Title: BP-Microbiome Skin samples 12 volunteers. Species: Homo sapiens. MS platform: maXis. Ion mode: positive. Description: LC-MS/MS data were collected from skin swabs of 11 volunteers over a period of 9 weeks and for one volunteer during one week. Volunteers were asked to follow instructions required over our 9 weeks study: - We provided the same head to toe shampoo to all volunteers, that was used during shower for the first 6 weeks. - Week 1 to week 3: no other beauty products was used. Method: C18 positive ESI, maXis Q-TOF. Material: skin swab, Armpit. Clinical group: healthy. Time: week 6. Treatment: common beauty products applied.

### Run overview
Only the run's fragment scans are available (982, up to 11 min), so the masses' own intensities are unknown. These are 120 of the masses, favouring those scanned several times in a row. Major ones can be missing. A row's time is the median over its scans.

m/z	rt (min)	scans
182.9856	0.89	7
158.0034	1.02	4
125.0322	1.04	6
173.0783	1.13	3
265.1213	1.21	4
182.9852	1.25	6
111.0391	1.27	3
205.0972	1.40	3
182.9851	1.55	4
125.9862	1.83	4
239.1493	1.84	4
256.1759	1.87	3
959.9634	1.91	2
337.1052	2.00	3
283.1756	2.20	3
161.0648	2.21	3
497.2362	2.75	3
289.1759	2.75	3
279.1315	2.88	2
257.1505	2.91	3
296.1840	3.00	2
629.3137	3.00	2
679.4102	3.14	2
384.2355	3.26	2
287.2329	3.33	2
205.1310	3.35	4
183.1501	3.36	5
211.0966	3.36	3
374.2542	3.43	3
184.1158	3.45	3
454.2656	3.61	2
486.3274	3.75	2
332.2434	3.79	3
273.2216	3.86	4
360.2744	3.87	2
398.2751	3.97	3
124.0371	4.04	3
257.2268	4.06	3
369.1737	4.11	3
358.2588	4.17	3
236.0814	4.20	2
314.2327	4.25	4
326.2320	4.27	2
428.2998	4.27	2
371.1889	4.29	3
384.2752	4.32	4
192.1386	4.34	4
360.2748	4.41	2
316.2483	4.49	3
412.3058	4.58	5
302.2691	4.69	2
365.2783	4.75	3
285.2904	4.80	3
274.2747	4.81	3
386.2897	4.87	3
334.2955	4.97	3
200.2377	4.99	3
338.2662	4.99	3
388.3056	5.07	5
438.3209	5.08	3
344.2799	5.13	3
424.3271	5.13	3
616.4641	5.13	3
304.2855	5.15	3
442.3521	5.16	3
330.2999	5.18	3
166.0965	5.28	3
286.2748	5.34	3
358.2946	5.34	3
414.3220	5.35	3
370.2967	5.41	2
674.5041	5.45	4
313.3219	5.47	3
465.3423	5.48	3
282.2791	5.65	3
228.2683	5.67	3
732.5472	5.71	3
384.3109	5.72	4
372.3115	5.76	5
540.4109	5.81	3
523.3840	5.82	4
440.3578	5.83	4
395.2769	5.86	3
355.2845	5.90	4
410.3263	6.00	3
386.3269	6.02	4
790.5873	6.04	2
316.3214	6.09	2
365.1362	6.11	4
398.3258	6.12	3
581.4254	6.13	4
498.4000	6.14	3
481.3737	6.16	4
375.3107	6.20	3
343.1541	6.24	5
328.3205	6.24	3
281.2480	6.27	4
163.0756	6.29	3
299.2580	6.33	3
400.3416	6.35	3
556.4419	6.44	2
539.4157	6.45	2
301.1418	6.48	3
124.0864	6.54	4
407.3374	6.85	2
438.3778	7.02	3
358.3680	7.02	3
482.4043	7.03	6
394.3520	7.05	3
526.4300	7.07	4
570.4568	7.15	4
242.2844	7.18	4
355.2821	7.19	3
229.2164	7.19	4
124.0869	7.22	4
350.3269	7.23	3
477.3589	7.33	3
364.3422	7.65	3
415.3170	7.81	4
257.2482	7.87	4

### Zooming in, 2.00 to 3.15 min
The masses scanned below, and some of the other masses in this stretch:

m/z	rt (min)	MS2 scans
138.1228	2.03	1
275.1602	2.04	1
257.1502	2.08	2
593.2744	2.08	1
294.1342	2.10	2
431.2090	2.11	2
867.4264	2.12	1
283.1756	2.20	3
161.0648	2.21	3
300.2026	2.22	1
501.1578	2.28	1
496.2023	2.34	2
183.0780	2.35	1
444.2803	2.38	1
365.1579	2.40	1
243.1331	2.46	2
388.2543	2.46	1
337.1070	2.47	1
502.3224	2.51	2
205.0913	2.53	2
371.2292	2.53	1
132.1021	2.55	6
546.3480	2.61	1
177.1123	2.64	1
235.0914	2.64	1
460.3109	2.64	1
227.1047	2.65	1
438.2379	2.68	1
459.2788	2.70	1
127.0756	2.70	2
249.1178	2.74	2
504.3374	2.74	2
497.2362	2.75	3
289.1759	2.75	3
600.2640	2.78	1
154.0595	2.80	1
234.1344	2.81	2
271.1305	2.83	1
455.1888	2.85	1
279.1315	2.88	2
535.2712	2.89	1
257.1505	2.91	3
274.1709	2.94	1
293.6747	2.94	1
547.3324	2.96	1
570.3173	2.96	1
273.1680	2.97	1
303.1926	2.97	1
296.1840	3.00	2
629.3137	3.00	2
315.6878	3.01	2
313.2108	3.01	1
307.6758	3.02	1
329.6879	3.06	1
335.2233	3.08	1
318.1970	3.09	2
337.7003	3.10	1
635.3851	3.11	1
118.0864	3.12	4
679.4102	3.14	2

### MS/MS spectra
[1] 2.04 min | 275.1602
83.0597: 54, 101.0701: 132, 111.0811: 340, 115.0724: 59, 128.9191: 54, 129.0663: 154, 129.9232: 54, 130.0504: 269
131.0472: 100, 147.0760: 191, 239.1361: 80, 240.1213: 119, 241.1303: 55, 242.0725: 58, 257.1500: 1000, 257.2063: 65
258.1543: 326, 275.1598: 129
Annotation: Tentatively N(2)-(3-hydroxy-3-methylhexanoyl)-glutamine, CCCC(C)(O)CC(=O)NC(CCC(N)=O)C(=O)O (C12H22N2O5, [M+H]+). Estimated probability 0.56.
Assigned peaks: 83.0597 = C4H7N2+ (C8H16O5 lost); 101.0701 = C4H9N2O+ (C8H14O4 lost); 111.0811 = C7H11O+ (C5H12N2O4 lost); 129.0663 = C5H9N2O2+ (C7H14O3 lost); 130.0504 = C5H8NO3+ (C7H15NO2 lost); 147.0760 = C5H11N2O3+ (C7H12O2 lost); 240.1213 = C12H18NO4+ (H2O + NH3 lost); 257.1500 = C12H21N2O4+ (H2O lost); 275.1598 = C12H23N2O5+ (precursor)
Ranked candidates for C12H22N2O5 [M+H]+: N(2)-(3-hydroxy-3-methylhexanoyl)-glutamine, CCCC(C)(O)CC(=O)NC(CCC(N)=O)C(=O)O: 56%; not listed: 44%

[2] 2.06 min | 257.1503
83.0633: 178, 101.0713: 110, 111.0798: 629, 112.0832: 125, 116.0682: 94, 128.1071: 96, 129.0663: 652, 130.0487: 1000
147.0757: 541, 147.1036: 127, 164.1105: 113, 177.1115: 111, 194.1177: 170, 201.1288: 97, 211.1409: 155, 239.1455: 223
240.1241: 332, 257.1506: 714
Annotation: Appears at about the same time as scan 1, and together they fit one molecule, C12H22N2O5, as [M+H]+ there and [M+H-H2O]+ here. The ion is then C12H21N2O4+.
Assigned peaks: 101.0713 = C4H9N2O+ (C8H12O3 lost); 111.0798 = C7H11O+ (C5H10N2O3 lost); 128.1071 = C7H14NO+ (C5H7NO3 lost); 129.0663 = C5H9N2O2+ (C7H12O2 lost); 130.0487 = C5H8NO3+ (C7H13NO lost); 147.0757 = C5H11N2O3+ (C7H10O lost); 177.1115 = C8H17O4+ (C4H4N2 lost); 194.1177 = C11H16NO2+ (CH5NO2 lost); 240.1241 = C12H18NO4+ (NH3 lost); 257.1506 = C12H21N2O4+ (precursor)

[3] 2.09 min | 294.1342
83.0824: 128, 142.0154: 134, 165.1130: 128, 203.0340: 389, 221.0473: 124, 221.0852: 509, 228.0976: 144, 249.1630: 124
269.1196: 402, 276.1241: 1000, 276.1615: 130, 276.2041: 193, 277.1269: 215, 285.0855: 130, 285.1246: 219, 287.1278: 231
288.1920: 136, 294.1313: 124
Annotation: Tentative composition C15H20NO5+. A better scan would help confirm this. Much of the strong signal is not assigned to this ion.

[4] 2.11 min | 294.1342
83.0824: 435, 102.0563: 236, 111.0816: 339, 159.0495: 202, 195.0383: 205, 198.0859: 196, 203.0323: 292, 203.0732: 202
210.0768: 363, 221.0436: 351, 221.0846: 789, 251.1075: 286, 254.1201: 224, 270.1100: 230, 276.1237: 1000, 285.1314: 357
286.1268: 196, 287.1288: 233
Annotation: Tentative composition C15H20NO5+. A better scan would help confirm this. Much of the strong signal is not assigned to this ion.

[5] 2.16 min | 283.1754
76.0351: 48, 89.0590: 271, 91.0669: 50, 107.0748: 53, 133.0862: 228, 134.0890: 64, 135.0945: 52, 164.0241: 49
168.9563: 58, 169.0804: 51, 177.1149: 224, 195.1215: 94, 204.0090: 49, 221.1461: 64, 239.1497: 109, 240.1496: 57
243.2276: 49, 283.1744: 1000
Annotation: Tentatively Hexaethylene glycol, OCCOCCOCCOCCOCCOCCO or a related isomer (C12H26O7, [M+H]+).

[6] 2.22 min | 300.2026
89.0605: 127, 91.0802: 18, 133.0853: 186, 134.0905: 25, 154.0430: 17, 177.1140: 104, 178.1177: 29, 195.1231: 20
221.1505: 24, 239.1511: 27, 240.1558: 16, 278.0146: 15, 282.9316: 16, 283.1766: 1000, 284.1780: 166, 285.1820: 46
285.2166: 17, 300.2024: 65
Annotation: Appears at about the same time as scan 5, and the two masses fit one molecule, C12H26O7, as [M+H]+ there and [M+NH4]+ here. Hexaethylene glycol, OCCOCCOCCOCCOCCOCCO; C12H26O7, [M+NH4]+. No standard was run. Estimated probability 0.93.
Assigned peaks: 89.0605 = C4H9O2+; 133.0853 = C6H13O3+; 283.1766 = C12H27O7+ (NH3 lost); 300.2024 = C12H30NO7+ (precursor)
Ranked candidates for C12H26O7 [M+NH4]+: Hexaethylene glycol, OCCOCCOCCOCCOCCOCCO: 93%; not listed: 7%

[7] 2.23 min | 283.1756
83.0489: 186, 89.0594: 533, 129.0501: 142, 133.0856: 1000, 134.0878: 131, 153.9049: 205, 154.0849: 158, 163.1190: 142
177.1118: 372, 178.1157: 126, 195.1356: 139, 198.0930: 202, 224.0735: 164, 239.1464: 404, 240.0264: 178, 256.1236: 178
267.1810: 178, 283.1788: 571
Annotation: Comes out with scan 6, and together they fit one molecule, C12H26O7, as [M+NH4]+ there and [M+H]+ here. From this scan alone: Low-mass fragments fit 89.0594 C4H9O2+. Commonly read as 89.0594 (polyethylene glycol unit), though other structures fit. No formula scored well. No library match.

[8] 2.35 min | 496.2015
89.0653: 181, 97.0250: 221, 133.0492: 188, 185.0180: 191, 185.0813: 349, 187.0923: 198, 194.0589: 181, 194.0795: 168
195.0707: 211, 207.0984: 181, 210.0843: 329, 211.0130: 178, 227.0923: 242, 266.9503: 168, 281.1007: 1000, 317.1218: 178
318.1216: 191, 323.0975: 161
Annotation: Tentative composition C20H34NO13+. A better scan would help confirm this.

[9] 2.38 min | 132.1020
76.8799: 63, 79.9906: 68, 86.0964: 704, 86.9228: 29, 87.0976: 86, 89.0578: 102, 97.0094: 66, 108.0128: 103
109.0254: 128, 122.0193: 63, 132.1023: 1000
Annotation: C6H14NO2+; most likely C6H13NO2 as [M+H]+. No structure assigned. Estimated probability 0.97. Class: Carboxylic acids and derivatives.
Assigned peaks: 86.0964 = C5H12N+ (CH2O2 lost); 132.1023 = C6H14NO2+ (precursor)
Ranked candidates for C6H13NO2 [M+H]+: Leucine, CC(C)CC(N)C(=O)O: 34%; not listed: 66%

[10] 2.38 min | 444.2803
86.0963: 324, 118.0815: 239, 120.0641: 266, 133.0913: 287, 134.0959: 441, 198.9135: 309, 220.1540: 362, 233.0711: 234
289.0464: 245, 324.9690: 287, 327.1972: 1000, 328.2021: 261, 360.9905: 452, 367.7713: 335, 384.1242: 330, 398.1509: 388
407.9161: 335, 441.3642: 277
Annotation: Low-mass fragments fit 120.0641 C4H10NO3+, 86.0963 C5H12N+. Commonly read as 86.0963 (leucine or isoleucine immonium), though other structures fit. No formula scored well. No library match.

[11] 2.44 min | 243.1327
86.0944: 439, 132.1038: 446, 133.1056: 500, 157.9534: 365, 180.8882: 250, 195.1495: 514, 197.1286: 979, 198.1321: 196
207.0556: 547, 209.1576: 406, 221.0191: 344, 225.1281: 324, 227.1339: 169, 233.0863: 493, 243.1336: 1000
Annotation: Ion formula C11H19N2O4+; adduct and structure open. A better scan would help confirm this. Much of the strong signal is not assigned to this ion.

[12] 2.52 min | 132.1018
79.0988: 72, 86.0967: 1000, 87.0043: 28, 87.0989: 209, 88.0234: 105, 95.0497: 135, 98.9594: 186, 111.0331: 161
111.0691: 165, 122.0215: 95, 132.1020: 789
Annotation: Ion formula C6H14NO2+; adduct and structure open. Estimated probability 1.00. Class: Carboxylic acids and derivatives. May be an in-source fragment.
Assigned peaks: 86.0967 = C5H12N+ (CH2O2 lost); 132.1020 = C6H14NO2+ (precursor)

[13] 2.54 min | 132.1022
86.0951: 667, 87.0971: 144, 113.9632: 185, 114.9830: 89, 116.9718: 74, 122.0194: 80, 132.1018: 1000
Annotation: C6H14NO2+; most likely C6H13NO2 as [M+H]+. No structure assigned. A better scan would help confirm this. Estimated probability 0.86.
Assigned peaks: 86.0951 = C5H12N+ (CH2O2 lost); 132.1018 = C6H14NO2+ (precursor)
Ranked candidates for C6H13NO2 [M+H]+: Isoleucine, CCC(C)C(N)C(=O)O: 23%; Leucine, CC(C)CC(N)C(=O)O: 4%; not listed: 73%

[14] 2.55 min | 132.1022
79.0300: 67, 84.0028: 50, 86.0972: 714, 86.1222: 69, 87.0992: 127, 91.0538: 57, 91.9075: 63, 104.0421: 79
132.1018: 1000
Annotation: C6H14NO2+; most likely C6H13NO2 as [M+H]+. No structure assigned. Estimated probability 0.99.
Assigned peaks: 86.0972 = C5H12N+ (CH2O2 lost); 132.1018 = C6H14NO2+ (precursor)
Ranked candidates for C6H13NO2 [M+H]+: Leucine, CC(C)CC(N)C(=O)O: 34%; not listed: 66%

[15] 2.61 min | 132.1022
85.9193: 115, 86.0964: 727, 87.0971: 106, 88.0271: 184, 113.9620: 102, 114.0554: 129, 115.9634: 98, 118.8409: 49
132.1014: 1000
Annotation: Ion formula C6H14NO2+; adduct and structure open. A better scan would help confirm this.

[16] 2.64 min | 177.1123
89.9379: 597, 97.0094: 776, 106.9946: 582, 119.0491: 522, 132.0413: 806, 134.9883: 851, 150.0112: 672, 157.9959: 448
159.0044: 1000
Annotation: Tentative composition C8H17O4+. May be an in-source fragment. Much of the strong signal is not assigned to this ion.

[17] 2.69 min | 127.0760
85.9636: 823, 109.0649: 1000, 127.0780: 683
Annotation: C7H11O2+; most likely C7H10O2 as [M+H]+. No structure assigned. A better scan would help confirm this. Estimated probability 0.78.
Assigned peaks: 109.0649 = C7H9O+ (H2O lost)
Ranked candidates for C7H10O2 [M+H]+: 1-(2-methylcyclopropyl)propane-1,2-dione, CC(=O)C(=O)C1CC1C: 7%; 4-methyl-2-oxabicyclo[2.2.1]heptan-6-one, CC12COC(C1)C(=O)C2: 6%; 3-ethenylpentane-2,4-dione, C=CC(C(C)=O)C(C)=O: 5%; not listed: 82%

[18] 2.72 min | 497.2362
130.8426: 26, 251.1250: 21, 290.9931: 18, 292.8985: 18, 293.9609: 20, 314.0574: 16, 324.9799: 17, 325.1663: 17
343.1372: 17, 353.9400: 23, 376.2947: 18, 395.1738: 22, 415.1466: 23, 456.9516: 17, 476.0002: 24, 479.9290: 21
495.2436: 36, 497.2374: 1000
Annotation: Tentative composition C20H42KO11+. This ion alone may not settle the call.

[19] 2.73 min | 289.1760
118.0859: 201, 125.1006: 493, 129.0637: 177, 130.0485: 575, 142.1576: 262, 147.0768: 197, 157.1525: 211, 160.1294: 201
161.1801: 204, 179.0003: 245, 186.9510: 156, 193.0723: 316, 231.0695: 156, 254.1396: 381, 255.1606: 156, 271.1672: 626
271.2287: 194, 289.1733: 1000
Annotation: C13H25N2O5+; most likely C13H24N2O5 as [M+H]+. No structure assigned.

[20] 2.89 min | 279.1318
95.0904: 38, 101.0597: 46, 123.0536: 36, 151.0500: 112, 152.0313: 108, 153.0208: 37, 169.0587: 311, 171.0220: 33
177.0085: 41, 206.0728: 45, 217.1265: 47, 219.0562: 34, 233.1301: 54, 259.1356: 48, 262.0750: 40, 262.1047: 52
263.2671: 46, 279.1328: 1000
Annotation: C12H20N2NaO4+; most likely C12H20N2O4 as [M+Na]+. No structure assigned. This ion alone may not settle the call. Estimated probability 0.92.
Assigned peaks: 101.0597 = C5H9O2+ (C7H11N2NaO2 lost); 123.0536 = C4H8N2NaO+ (C8H12O3 lost); 151.0500 = C7H7N2O2+; 152.0313 = C5H7NNaO3+ (C7H13NO lost); 169.0587 = C5H10N2NaO3+ (C7H10O lost); 262.1047 = C12H17NNaO4+ (NH3 lost); 279.1328 = C12H20N2NaO4+ (precursor)

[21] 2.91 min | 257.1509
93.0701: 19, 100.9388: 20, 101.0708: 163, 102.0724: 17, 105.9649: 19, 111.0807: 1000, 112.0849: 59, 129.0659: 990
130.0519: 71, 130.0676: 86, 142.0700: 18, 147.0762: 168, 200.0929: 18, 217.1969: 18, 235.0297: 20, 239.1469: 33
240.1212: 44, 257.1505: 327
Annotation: Appears at about the same time as scan 20, and the two masses fit one molecule, C12H20N2O4, as [M+Na]+ there and [M+H]+ here. So this ion is probably C12H21N2O4+.
Assigned peaks: 101.0708 = C4H9N2O+ (C8H12O3 lost); 111.0807 = C7H11O+ (C5H10N2O3 lost); 129.0659 = C5H9N2O2+ (C7H12O2 lost); 147.0762 = C5H11N2O3+ (C7H10O lost); 240.1212 = C12H18NO4+ (NH3 lost); 257.1505 = C12H21N2O4+ (precursor)

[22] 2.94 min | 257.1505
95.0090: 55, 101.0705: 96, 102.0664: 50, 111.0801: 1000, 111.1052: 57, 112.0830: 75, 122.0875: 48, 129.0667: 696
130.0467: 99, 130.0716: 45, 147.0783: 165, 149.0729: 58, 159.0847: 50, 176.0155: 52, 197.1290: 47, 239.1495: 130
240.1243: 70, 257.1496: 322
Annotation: Comes out with scan 20, and together they fit one molecule, C12H20N2O4, as [M+Na]+ there and [M+H]+ here. So this ion is probably C12H21N2O4+.
Assigned peaks: 101.0705 = C4H9N2O+ (C8H12O3 lost); 111.0801 = C7H11O+ (C5H10N2O3 lost); 129.0667 = C5H9N2O2+ (C7H12O2 lost); 197.1290 = C10H17N2O2+ (C2H4O2 lost); 240.1243 = C12H18NO4+ (NH3 lost); 257.1496 = C12H21N2O4+ (precursor)

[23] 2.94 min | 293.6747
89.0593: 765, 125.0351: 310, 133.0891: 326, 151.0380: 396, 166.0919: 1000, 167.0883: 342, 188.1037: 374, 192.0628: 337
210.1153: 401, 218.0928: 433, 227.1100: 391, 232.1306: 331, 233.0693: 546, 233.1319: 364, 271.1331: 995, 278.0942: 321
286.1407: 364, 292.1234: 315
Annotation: Low-mass fragments fit 89.0593 C4H9O2+. Commonly read as 89.0593 (polyethylene glycol unit), though other structures fit. No formula scored well. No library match.

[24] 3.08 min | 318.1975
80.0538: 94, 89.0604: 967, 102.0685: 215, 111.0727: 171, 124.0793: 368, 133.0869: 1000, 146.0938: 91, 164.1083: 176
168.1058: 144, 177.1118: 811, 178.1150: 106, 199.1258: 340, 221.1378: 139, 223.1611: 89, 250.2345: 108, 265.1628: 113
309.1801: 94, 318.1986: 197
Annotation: Low-mass fragments fit 89.0604 C4H9O2+. Commonly read as 89.0604 (polyethylene glycol unit), though other structures fit. No formula scored well. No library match.

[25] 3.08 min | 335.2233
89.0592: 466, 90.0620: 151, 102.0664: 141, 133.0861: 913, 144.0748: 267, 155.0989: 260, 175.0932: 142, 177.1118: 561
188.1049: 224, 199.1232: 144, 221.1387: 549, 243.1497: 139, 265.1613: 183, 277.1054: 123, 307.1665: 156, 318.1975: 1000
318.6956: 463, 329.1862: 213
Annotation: Tentative composition C20H31O4+. A better scan would help confirm this.

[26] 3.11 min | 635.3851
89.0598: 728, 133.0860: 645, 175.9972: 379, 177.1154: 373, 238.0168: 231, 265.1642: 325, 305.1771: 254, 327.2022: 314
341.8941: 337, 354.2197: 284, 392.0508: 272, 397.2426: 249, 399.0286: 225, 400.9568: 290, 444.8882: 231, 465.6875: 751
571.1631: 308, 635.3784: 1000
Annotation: Tentative composition C28H59O15+. Much of the strong signal is not assigned to this ion.

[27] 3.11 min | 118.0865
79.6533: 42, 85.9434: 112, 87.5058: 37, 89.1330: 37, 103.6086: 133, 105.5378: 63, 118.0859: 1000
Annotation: Ion formula C5H12NO2+; adduct and structure open. A better scan would help confirm this.

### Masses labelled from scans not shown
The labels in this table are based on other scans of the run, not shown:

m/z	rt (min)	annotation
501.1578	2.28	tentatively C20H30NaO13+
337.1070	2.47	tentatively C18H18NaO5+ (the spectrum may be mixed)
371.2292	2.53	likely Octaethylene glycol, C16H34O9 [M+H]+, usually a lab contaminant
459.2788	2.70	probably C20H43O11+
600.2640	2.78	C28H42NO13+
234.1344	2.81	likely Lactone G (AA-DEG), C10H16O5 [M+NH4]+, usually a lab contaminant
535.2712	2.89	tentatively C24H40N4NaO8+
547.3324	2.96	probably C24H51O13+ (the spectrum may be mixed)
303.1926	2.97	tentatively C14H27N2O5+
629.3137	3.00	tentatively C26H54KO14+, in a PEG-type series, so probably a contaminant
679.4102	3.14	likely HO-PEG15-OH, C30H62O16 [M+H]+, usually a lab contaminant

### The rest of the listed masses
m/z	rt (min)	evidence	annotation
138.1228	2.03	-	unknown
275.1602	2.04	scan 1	tentatively N(2)-(3-hydroxy-3-methylhexanoyl)-glutamine, C12H22N2O5 [M+H]+
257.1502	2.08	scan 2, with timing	probably [M+H-H2O]+ of the molecule that gives 275.1602 (tentatively N(2)-(3-hydroxy-3-methylhexanoyl)-glutamine)
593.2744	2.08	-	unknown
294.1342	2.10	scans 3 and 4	tentatively C15H20NO5+ (the spectrum may be mixed)
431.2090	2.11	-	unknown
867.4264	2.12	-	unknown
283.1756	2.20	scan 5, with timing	probably [M+H]+ of the molecule that gives 300.2026 (Hexaethylene glycol), usually a lab contaminant
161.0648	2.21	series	probably an ethoxylated polymer, in a series 44.026 Da apart in neutral mass
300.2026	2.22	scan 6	Hexaethylene glycol, C12H26O7 [M+NH4]+, usually a lab contaminant
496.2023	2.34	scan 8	tentatively C20H34NO13+
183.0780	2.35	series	probably an ethoxylated polymer, in a series 44.026 Da apart in neutral mass
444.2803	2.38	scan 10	unknown
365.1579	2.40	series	probably an ethoxylated polymer, in a series 44.026 Da apart in neutral mass
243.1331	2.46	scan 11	probably C11H19N2O4+ (the spectrum may be mixed)
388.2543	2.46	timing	probably [M+NH4]+ of the molecule that gives 371.2292 (likely Octaethylene glycol), usually a lab contaminant
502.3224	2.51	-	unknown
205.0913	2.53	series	probably an ethoxylated polymer, in a series 44.026 Da apart in neutral mass
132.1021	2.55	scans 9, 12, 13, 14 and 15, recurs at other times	probably C6H13NO2 [M+H]+ (perhaps background, or a peak's tail)
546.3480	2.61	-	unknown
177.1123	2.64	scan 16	tentatively C8H17O4+ (the spectrum may be mixed)
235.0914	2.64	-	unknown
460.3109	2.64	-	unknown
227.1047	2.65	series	probably an ethoxylated polymer, in a series 44.026 Da apart in neutral mass
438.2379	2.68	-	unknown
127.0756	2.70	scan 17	probably C7H10O2 [M+H]+
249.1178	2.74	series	probably an ethoxylated polymer, in a series 44.026 Da apart in neutral mass
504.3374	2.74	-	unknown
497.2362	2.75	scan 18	tentatively C20H42KO11+, in a PEG-type series, so probably a contaminant
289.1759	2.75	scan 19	probably C13H24N2O5 [M+H]+
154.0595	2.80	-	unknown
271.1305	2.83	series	probably an ethoxylated polymer, in a series 44.026 Da apart in neutral mass
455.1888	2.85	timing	probably [2M+Na]+ of the molecule that gives 234.1344 (likely Lactone G (AA-DEG)), usually a lab contaminant
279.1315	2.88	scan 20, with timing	probably [M+Na]+ of the molecule that gives 257.1505 (C12H20N2O4)
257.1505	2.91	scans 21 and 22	probably C12H20N2O4 [M+H]+
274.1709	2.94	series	probably an ethoxylated polymer, in a series 44.026 Da apart in neutral mass
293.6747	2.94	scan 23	unknown
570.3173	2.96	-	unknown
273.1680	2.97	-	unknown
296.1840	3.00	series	probably an ethoxylated polymer, in a series 44.026 Da apart in neutral mass
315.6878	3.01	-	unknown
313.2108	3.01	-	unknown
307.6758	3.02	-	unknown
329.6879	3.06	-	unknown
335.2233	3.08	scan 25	tentatively C20H31O4+
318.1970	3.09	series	probably an ethoxylated polymer, in a series 44.026 Da apart in neutral mass
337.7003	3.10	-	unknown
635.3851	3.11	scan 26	tentatively C28H59O15+ (the spectrum may be mixed)
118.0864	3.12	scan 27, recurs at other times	probably C5H12NO2+ (perhaps background, or a peak's tail)

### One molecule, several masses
- At 2.04 min, 2 masses probably come from one molecule, tentatively N(2)-(3-hydroxy-3-methylhexanoyl)-glutamine (C12H22N2O5): 275.1602 [M+H]+ and 257.1502 [M+H-H2O]+.
- At 2.22 min, 2 masses probably come from one molecule, Hexaethylene glycol (C12H26O7), usually a lab contaminant: 300.2026 [M+NH4]+ and 283.1756 [M+H]+.
- At 2.53 min, 2 masses probably come from one molecule, likely Octaethylene glycol (C16H34O9), usually a lab contaminant: 371.2292 [M+H]+ and 388.2543 [M+NH4]+.
- At 2.81 min, 2 masses probably come from one molecule, likely Lactone G (AA-DEG) (C10H16O5), usually a lab contaminant: 234.1344 [M+NH4]+ and 455.1888 [2M+Na]+.
- At 2.91 min, 2 masses probably come from one molecule, C12H20N2O4: 257.1505 [M+H]+ and 279.1315 [M+Na]+.